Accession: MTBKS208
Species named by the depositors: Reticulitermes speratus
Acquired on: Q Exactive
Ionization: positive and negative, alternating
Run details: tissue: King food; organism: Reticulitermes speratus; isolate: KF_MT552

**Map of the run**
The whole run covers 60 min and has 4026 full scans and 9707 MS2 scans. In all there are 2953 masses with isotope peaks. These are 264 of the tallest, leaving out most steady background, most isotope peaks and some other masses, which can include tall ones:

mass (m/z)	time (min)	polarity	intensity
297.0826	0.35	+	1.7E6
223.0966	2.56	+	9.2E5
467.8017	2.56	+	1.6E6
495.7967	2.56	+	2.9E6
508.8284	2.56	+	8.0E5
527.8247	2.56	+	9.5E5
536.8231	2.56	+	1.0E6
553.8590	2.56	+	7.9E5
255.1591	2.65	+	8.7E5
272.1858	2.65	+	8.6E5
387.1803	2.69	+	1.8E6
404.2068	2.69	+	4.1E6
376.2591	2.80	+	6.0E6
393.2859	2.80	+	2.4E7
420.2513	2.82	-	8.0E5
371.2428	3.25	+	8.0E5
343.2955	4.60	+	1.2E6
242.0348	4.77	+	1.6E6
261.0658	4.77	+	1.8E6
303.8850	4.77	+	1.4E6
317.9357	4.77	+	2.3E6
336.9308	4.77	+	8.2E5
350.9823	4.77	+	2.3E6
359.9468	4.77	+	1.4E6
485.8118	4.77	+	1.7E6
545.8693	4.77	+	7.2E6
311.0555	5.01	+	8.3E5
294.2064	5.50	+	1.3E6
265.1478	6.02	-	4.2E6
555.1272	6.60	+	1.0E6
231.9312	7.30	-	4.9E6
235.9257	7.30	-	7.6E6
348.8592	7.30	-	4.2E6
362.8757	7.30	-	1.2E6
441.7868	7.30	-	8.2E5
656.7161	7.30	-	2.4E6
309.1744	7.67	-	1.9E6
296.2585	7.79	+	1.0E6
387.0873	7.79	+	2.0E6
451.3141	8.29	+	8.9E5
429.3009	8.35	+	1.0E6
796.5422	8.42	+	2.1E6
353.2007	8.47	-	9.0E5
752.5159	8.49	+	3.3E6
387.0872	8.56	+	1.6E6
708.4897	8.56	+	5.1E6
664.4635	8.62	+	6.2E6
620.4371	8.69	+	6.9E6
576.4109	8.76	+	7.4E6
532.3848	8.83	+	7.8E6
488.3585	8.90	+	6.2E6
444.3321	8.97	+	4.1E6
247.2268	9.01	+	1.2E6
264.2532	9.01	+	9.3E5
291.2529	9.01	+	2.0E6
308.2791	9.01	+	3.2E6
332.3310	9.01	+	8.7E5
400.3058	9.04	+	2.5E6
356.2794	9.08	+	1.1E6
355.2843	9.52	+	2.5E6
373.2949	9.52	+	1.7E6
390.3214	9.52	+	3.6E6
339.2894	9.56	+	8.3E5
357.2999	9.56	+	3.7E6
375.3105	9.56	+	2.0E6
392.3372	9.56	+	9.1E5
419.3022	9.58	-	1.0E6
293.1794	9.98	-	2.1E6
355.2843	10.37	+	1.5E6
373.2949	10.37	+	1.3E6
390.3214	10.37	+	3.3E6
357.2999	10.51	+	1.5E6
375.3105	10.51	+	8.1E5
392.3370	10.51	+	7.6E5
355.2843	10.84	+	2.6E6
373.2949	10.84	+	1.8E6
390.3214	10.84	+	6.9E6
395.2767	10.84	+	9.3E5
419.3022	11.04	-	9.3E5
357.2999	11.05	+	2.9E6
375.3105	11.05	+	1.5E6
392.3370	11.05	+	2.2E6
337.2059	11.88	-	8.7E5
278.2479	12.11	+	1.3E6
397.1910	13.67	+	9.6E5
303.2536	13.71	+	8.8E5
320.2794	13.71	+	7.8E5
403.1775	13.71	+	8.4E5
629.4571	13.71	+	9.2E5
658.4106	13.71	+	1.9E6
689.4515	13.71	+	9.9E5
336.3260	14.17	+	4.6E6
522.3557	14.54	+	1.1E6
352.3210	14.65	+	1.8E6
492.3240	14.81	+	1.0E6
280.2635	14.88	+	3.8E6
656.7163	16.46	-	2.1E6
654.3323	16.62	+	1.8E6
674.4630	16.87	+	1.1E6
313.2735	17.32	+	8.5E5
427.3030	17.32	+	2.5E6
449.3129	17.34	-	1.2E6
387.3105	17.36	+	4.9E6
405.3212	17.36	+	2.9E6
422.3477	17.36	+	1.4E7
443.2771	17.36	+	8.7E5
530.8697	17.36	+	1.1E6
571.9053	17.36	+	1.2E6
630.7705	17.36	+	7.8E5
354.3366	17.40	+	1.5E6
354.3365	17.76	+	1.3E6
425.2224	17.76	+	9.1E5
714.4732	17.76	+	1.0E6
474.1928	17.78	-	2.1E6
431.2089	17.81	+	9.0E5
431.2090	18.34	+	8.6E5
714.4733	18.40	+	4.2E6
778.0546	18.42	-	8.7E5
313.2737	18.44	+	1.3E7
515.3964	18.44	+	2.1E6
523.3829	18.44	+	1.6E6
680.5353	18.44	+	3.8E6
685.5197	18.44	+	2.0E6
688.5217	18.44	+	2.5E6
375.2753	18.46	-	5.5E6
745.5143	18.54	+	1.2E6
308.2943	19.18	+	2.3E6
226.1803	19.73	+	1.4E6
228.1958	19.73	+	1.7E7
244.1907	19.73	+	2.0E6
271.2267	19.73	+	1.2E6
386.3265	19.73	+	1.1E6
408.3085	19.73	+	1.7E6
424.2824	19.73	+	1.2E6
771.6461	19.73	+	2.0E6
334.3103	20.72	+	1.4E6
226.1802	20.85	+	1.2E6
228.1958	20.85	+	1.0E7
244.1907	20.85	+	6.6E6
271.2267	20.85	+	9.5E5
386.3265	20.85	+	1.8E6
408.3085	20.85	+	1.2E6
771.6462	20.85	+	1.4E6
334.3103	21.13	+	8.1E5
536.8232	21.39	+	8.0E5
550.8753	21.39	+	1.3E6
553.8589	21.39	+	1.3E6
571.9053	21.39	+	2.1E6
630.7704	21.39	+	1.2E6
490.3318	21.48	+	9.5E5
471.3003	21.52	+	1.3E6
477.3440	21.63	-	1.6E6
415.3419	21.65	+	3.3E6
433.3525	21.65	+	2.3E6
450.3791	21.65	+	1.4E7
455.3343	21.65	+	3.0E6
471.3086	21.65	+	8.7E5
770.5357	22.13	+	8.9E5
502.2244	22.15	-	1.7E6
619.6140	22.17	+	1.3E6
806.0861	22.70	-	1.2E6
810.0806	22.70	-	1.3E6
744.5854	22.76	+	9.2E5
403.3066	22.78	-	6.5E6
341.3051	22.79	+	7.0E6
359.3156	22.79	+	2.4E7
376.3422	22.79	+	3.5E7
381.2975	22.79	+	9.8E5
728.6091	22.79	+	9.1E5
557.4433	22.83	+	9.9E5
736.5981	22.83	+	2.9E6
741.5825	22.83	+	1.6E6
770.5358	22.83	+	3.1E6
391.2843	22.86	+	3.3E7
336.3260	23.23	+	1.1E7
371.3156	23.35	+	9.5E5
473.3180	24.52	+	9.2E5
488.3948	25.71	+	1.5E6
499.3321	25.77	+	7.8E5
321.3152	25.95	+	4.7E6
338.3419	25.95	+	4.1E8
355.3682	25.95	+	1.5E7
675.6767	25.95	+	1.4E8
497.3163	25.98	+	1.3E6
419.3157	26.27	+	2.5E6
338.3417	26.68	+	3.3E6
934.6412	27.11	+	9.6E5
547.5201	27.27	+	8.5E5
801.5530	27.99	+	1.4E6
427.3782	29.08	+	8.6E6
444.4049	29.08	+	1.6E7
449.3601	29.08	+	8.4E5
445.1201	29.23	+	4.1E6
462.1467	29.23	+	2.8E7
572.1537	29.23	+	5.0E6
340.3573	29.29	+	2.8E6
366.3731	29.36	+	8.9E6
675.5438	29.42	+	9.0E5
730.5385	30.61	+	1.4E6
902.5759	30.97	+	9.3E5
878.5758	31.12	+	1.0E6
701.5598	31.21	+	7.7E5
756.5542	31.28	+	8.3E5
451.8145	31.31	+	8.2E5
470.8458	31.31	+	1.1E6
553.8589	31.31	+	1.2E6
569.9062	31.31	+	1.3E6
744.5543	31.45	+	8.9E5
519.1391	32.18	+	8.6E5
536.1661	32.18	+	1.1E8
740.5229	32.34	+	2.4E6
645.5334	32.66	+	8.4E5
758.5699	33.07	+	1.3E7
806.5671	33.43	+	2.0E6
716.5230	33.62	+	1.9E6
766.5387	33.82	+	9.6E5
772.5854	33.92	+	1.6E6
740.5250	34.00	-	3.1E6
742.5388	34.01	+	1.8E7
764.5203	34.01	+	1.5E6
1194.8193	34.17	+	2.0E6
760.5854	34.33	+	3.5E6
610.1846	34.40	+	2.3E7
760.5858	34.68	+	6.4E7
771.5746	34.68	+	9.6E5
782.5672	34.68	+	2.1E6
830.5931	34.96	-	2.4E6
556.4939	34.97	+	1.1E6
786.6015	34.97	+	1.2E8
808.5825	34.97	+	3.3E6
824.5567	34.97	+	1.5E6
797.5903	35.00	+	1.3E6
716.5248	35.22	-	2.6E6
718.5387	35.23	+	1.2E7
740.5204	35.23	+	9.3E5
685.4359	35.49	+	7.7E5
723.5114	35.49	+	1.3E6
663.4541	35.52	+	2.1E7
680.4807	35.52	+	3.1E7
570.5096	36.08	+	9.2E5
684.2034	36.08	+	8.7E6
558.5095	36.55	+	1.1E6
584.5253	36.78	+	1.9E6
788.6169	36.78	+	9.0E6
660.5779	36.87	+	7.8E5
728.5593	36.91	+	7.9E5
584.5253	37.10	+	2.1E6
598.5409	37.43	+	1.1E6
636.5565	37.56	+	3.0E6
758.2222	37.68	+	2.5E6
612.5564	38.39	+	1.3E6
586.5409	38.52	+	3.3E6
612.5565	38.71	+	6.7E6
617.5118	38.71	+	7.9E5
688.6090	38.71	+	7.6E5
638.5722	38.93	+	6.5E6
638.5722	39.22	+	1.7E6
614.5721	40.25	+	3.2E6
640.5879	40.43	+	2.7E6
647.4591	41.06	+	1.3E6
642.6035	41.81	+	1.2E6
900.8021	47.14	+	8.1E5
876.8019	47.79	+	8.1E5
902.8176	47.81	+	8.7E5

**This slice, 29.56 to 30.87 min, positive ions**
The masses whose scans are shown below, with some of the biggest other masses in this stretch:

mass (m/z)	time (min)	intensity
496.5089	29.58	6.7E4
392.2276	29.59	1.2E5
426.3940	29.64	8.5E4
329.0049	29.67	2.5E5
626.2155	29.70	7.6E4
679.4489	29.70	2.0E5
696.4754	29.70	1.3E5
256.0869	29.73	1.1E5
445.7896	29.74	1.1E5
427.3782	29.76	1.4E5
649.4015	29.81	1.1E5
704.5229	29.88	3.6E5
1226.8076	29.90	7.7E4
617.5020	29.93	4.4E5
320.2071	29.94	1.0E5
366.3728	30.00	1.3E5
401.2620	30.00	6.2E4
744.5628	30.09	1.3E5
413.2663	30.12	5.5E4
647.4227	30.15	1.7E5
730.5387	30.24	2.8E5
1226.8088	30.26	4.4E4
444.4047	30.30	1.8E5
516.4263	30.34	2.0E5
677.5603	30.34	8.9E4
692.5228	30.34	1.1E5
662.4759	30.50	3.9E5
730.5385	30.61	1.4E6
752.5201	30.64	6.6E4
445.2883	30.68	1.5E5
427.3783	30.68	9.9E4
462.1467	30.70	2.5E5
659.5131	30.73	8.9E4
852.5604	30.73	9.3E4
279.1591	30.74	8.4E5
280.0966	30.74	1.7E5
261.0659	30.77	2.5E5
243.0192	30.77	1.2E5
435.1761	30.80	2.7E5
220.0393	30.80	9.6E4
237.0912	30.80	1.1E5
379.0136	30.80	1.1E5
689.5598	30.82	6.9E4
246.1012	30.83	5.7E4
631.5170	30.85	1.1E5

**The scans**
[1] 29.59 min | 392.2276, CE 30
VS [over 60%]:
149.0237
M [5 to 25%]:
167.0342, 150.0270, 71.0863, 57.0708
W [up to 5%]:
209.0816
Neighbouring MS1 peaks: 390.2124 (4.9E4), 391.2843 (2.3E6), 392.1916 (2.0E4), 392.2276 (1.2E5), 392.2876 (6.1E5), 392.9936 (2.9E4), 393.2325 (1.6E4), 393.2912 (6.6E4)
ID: Best ion formula, uncertain: C18H34NO8+. The call may need more than this one scan. Estimated probability 0.58. The spectrum may be mixed.
Fragment ions:
  57.0708: C4H9+
  71.0863: C5H11+
  149.0237: C8H5O3+
  167.0342: C8H7O4+
  209.0816: C11H13O4+

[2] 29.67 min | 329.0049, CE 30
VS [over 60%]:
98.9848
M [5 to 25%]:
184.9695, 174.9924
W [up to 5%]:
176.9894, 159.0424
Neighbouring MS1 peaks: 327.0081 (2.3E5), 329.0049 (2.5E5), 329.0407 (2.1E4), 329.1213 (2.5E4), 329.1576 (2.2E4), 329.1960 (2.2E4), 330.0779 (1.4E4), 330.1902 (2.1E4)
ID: Likely inorganic or metal-containing ion. This scan alone may not settle the call. Estimated probability 0.78.

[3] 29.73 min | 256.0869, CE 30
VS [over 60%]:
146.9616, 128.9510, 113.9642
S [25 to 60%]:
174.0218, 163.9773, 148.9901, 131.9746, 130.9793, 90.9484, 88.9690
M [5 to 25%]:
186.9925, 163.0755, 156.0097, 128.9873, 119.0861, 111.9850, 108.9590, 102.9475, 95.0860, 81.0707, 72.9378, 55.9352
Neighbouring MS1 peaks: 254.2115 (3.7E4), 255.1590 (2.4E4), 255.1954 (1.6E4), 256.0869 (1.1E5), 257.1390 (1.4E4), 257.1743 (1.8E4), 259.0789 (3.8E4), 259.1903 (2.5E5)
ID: Probably not a sample metabolite as such: iron adduct ion, FeC10H20N2O2+. Estimated probability 0.95.

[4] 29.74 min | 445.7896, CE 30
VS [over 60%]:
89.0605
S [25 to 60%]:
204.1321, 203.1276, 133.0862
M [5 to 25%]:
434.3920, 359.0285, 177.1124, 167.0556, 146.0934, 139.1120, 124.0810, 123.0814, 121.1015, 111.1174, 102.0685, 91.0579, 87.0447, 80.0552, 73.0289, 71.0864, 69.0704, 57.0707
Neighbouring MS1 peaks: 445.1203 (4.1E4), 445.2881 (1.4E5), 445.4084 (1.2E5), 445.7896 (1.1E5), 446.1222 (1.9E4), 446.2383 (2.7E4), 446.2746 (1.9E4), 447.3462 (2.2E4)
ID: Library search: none. No confident formula. The spectrum may be mixed.

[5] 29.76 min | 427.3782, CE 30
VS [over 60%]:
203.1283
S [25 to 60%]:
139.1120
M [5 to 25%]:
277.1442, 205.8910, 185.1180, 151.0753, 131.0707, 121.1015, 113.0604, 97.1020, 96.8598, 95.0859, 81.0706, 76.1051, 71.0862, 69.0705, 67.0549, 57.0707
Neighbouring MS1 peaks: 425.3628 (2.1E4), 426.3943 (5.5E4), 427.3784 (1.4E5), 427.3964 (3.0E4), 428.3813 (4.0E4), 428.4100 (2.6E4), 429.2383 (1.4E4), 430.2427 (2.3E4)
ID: C26H51O4+; most likely C26H50O4 as [M+H]+. No structure assigned. Estimated probability 0.93. Class: Fatty Acyls.
Structure candidates for C26H50O4 [M+H]+, most likely first:
  bis (2ethylhexyl) sebacate, CCCCC(CC)COC(=O)CCCCCCCCC(=O)OCC(CC)CCCC 0.11
  Dioctyl sebacate, CCCCCCCCOC(=O)CCCCCCCCC(=O)OCCCCCCCC 0.08
  none of these 0.81
Fragment ions:
  57.0707: C4H9+
  67.0549: C5H7+
  69.0705: C5H9+
  71.0862: C5H11+
  81.0706: C6H9+
  95.0859: C7H11+
  97.1020: C7H13+
  113.0604: C6H9O2+
  121.1015: C9H13+
  131.0707: C6H11O3+
  139.1120: C9H15O+
  151.0753: C9H11O2+
  185.1180: C10H17O3+
  203.1283: C10H19O4+

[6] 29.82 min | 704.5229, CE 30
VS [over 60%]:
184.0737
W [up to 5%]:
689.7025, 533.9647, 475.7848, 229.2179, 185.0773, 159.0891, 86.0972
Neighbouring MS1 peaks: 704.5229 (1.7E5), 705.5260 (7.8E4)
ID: [M+H]+ of PC 30:1, C38H74NO8P (rule-based lipid annotation).
Fragment ions:
  86.0972: C5H12N+
  184.0737: C5H15NO4P+

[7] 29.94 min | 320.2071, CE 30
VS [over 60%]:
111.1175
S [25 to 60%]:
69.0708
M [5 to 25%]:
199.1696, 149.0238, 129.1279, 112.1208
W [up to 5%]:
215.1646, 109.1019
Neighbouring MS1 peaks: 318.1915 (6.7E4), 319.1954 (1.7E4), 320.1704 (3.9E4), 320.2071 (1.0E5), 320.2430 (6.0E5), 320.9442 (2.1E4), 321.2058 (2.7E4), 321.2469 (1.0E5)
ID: C15H30NO6+; most likely C15H26O6 as [M+NH4]+. No structure assigned. Estimated probability 0.78. The spectrum may be mixed.
Fragment ions:
  69.0708: C5H9+
  111.1175: C8H15+
  129.1279: C8H17O+
  149.0238: C8H5O3+
  199.1696: C12H23O2+
  215.1646: C12H23O3+

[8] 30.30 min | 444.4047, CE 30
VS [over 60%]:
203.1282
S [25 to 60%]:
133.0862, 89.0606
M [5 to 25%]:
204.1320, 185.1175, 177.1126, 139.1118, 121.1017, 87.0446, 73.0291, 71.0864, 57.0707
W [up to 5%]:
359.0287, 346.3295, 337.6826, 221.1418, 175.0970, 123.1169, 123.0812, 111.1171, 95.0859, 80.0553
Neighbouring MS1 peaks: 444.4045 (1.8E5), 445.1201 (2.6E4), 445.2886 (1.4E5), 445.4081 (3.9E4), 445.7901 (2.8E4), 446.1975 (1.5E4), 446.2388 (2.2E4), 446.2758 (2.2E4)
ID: C26H54NO4+; most likely C26H50O4 as [M+NH4]+. No structure assigned. Estimated probability 0.98. Class: Fatty Acyls.
Structure candidates for C26H50O4 [M+NH4]+, most likely first:
  Dioctyl sebacate, CCCCCCCCOC(=O)CCCCCCCCC(=O)OCCCCCCCC 0.25
  bis (2ethylhexyl) sebacate, CCCCC(CC)COC(=O)CCCCCCCCC(=O)OCC(CC)CCCC 0.11
  bis(6-methylheptyl) decanedioate, CC(C)CCCCCOC(=O)CCCCCCCCC(=O)OCCCCCC(C)C 0.07
  none of these 0.57
Fragment ions:
  57.0707: C4H9+
  71.0864: C5H11+
  73.0291: C3H5O2+
  87.0446: C4H7O2+
  95.0859: C7H11+
  121.1017: C9H13+
  139.1118: C9H15O+
  175.0970: C8H15O4+
  185.1175: C10H17O3+
  203.1282: C10H19O4+

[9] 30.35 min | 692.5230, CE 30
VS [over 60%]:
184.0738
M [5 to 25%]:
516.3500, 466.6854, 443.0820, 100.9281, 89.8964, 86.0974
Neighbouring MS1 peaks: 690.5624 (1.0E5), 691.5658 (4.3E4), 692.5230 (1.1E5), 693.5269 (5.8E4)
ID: Lipid: PC 29:0 (C37H74NO8P, [M+H]+).
Fragment ions:
  86.0974: C5H12N+
  184.0738: C5H15NO4P+

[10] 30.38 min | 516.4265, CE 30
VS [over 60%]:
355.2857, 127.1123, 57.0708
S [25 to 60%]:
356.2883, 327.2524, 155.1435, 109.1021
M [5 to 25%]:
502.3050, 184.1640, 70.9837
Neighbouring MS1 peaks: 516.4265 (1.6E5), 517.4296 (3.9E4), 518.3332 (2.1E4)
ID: C29H58NO6+; most likely C29H54O6 as [M+NH4]+. No structure assigned. Estimated probability 0.95. Class: Glycerolipids.
Fragment ions:
  57.0708: C4H9+
  109.1021: C8H13+
  127.1123: C8H15O+
  155.1435: C10H19O+
  355.2857: C21H39O4+

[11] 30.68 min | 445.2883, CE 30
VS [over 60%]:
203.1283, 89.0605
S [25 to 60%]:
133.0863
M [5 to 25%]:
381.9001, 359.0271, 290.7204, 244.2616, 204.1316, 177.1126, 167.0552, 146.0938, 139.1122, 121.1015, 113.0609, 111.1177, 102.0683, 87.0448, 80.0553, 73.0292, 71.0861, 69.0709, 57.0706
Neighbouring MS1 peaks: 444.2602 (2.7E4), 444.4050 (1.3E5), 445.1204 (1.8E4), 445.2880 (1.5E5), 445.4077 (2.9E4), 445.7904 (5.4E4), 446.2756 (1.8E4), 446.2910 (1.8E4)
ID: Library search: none. No confident formula.

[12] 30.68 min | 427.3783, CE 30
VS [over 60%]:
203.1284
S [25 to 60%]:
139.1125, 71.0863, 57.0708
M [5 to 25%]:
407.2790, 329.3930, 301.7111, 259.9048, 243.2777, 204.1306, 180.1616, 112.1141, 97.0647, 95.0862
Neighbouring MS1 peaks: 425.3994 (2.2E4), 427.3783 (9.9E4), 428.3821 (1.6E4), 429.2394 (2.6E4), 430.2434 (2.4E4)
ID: C26H51O4+; most likely C26H50O4 as [M+H]+. No structure assigned. Estimated probability 0.79. Class: Fatty Acyls.
Structure candidates for C26H50O4 [M+H]+, most likely first:
  Dioctyl sebacate, CCCCCCCCOC(=O)CCCCCCCCC(=O)OCCCCCCCC 0.32
  bis(6-methylheptyl) decanedioate, CC(C)CCCCCOC(=O)CCCCCCCCC(=O)OCCCCCC(C)C 0.05
  CCCCCCCCOC(=O)CCCCCCCCC(=O)OCC(CCC)CCC 0.05
  10-O-octan-2-yl 1-O-octyl decanedioate, CCCCCCCCOC(=O)CCCCCCCCC(=O)OC(C)CCCCCC 0.04
  none of these 0.54
Fragment ions:
  57.0708: C4H9+
  71.0863: C5H11+
  95.0862: C7H11+
  97.0647: C6H9O+
  139.1125: C9H15O+
  203.1284: C10H19O4+

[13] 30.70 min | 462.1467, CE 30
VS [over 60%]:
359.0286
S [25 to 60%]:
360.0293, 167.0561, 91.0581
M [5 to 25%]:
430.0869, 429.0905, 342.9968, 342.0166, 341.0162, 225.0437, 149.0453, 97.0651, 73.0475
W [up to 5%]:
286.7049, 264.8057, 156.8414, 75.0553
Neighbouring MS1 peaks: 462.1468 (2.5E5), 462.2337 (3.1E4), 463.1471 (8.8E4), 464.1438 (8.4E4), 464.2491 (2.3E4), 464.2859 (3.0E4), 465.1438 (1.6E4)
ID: Likely siloxane background ion. Estimated probability 0.95.

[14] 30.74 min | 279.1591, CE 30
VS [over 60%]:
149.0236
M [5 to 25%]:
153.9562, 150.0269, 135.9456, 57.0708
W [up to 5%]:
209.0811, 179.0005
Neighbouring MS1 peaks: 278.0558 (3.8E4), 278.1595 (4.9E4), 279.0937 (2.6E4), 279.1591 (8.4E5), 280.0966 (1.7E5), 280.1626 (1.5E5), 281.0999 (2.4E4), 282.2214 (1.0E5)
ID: [M+H]+ of C16H22O4; a weak lead is Dibutyl phthalate, CCCCOC(=O)c1ccccc1C(=O)OCCCC or something close to it. Estimated probability 0.54. Class: Benzene and substituted derivatives.
Fragment ions:
  57.0708: C4H9+
  149.0236: C8H5O3+

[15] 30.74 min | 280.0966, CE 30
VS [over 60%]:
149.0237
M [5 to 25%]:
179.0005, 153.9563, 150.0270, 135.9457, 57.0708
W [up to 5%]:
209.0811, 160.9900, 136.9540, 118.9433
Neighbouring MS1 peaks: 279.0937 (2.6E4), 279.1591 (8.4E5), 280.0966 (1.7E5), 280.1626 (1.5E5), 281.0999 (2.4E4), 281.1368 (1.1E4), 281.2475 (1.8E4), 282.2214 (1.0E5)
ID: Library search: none. Ranked ion formulas (unconfirmed): C17H14NO3+ 0.58. If right, neutral C17H13NO3, [M+H]+.

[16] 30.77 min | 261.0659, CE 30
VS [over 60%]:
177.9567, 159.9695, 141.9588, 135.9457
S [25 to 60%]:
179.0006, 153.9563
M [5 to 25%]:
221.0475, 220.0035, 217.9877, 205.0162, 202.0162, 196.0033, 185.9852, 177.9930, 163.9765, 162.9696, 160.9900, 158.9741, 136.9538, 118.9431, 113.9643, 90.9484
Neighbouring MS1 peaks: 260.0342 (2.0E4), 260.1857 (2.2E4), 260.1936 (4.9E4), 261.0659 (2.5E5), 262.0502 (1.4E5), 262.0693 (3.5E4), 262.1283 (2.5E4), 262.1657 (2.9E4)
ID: Probably not a sample metabolite as such: iron adduct ion, FeC9H19NO4+. Estimated probability 0.83.

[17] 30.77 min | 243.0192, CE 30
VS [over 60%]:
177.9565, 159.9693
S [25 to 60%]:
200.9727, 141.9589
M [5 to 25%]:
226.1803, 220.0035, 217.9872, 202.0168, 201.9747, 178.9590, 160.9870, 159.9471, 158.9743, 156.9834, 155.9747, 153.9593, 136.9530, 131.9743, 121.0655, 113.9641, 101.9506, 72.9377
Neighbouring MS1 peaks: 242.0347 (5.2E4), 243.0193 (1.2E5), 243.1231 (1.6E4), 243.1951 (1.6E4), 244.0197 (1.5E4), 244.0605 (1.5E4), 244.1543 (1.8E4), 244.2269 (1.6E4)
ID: Likely inorganic or metal-containing ion. Estimated probability 0.80.

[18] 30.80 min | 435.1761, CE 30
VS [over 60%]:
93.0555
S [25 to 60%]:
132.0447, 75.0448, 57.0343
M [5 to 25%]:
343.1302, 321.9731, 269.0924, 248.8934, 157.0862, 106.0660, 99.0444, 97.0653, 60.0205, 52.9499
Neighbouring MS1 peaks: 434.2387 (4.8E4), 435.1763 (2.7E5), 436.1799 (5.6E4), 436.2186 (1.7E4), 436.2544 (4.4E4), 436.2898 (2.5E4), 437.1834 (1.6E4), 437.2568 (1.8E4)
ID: Best ion formula, uncertain: C21H27N2O8+. Estimated probability 0.63.
Structure candidates for C21H26N2O8 [M+H]+, most likely first:
  O=C(Nc1ccc(Cc2ccc(NC(=O)OCC(O)CO)cc2)cc1)OCC(O)CO (in silico) 0.18
  none of these 0.82
Fragment ions:
  57.0343: C3H5O+
  75.0448: C3H7O2+
  93.0555: C3H9O3+
  97.0653: C6H9O+
  99.0444: C5H7O2+
  106.0660: C7H8N+
  132.0447: C8H6NO+
  157.0862: C8H13O3+
  269.0924: C15H13N2O3+
  343.1302: C18H19N2O5+

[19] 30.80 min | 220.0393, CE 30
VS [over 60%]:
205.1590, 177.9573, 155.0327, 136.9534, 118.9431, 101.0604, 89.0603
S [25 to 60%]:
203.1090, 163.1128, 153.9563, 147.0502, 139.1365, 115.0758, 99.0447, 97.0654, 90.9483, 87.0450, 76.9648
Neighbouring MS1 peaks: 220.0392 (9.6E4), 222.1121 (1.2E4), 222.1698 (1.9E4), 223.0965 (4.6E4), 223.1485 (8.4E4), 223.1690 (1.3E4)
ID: Probably not a sample metabolite as such: iron adduct ion, FeC7H16O4+. This scan alone may not settle the call. Estimated probability 0.71.

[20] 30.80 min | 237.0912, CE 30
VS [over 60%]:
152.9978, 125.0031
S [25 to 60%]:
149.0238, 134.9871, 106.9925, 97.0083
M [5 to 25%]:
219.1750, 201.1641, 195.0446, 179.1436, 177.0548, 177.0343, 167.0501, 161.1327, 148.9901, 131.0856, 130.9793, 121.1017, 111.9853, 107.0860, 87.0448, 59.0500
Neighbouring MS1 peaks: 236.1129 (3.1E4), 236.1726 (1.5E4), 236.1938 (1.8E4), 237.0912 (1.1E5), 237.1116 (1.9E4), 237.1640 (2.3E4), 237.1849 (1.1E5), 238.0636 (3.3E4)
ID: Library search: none. No confident formula. The spectrum may be mixed.

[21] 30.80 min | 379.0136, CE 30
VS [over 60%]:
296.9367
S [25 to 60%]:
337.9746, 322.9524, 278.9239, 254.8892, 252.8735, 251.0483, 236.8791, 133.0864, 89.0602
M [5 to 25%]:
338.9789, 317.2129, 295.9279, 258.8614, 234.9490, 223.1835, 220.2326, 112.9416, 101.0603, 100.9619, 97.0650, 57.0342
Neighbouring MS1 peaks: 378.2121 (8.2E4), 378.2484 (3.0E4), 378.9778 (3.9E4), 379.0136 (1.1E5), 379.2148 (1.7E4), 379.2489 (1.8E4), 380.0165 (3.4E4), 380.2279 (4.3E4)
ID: Likely inorganic or metal-containing ion. Estimated probability 0.80.

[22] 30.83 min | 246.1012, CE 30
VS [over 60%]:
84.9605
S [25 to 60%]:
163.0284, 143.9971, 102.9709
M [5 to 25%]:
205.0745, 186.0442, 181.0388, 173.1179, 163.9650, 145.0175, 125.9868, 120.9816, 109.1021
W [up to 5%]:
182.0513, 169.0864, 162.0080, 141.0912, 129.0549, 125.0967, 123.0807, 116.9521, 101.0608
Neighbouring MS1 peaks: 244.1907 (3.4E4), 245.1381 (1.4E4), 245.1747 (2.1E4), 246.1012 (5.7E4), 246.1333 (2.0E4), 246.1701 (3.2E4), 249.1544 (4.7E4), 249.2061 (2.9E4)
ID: Probably not a sample metabolite as such: calcium adduct ion, CaC9H20NO4+. Estimated probability 0.85.

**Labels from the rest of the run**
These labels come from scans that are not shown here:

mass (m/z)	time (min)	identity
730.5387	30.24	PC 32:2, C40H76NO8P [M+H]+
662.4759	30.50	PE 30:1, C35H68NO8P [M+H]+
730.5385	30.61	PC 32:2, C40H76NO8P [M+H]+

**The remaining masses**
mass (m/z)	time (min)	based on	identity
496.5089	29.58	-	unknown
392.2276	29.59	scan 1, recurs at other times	tentatively C18H34NO8+ (the spectrum may be mixed) (perhaps background, or a peak's tail)
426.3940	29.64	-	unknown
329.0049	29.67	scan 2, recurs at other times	probably an inorganic or metal-containing ion (perhaps background, or a peak's tail)
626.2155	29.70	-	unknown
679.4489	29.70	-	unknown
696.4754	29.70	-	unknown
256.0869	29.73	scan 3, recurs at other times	probably an iron adduct ion (perhaps background, or a peak's tail)
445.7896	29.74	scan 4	unknown
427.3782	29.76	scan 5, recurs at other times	probably C26H50O4 [M+H]+ (perhaps background, or a peak's tail)
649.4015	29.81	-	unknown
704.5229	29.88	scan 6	PC 30:1, C38H74NO8P [M+H]+
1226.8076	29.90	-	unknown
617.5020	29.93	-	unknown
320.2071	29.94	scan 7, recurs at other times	probably C15H26O6 [M+NH4]+ (the spectrum may be mixed) (perhaps background, or a peak's tail)
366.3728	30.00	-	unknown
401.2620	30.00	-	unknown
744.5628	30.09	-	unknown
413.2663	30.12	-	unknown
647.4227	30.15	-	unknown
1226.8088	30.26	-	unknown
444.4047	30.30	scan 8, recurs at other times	probably C26H50O4 [M+NH4]+ (perhaps background, or a peak's tail)
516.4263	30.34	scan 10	probably C29H54O6 [M+NH4]+
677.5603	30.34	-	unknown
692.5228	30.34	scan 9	PC 29:0, C37H74NO8P [M+H]+
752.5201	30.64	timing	probably [M+Na]+ of the molecule that gives 730.5385 (PC 32:2)
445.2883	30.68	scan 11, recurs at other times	unknown (perhaps background, or a peak's tail)
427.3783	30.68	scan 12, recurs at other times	probably C26H50O4 [M+H]+ (perhaps background, or a peak's tail)
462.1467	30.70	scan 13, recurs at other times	probably a siloxane background ion (perhaps background, or a peak's tail)
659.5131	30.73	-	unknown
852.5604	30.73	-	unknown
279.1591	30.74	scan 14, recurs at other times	tentatively Dibutyl phthalate or an isomer, C16H22O4 [M+H]+, usually a lab contaminant (perhaps background, or a peak's tail)
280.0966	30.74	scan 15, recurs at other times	unknown (perhaps background, or a peak's tail)
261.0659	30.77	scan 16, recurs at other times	probably an iron adduct ion (perhaps background, or a peak's tail)
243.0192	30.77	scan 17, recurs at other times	probably an inorganic or metal-containing ion (perhaps background, or a peak's tail)
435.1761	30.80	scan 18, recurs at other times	tentatively C21H27N2O8+ (perhaps background, or a peak's tail)
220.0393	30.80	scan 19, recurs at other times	probably an iron adduct ion (perhaps background, or a peak's tail)
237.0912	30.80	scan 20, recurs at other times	unknown (perhaps background, or a peak's tail)
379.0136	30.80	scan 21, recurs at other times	probably an inorganic or metal-containing ion (perhaps background, or a peak's tail)
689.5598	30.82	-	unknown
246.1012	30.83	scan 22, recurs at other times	probably a calcium adduct ion (perhaps background, or a peak's tail)
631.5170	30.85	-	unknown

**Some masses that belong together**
- At 30.61 min, 2 masses probably come from one molecule, PC 32:2 (C40H76NO8P): 730.5385 [M+H]+ and 752.5201 [M+Na]+.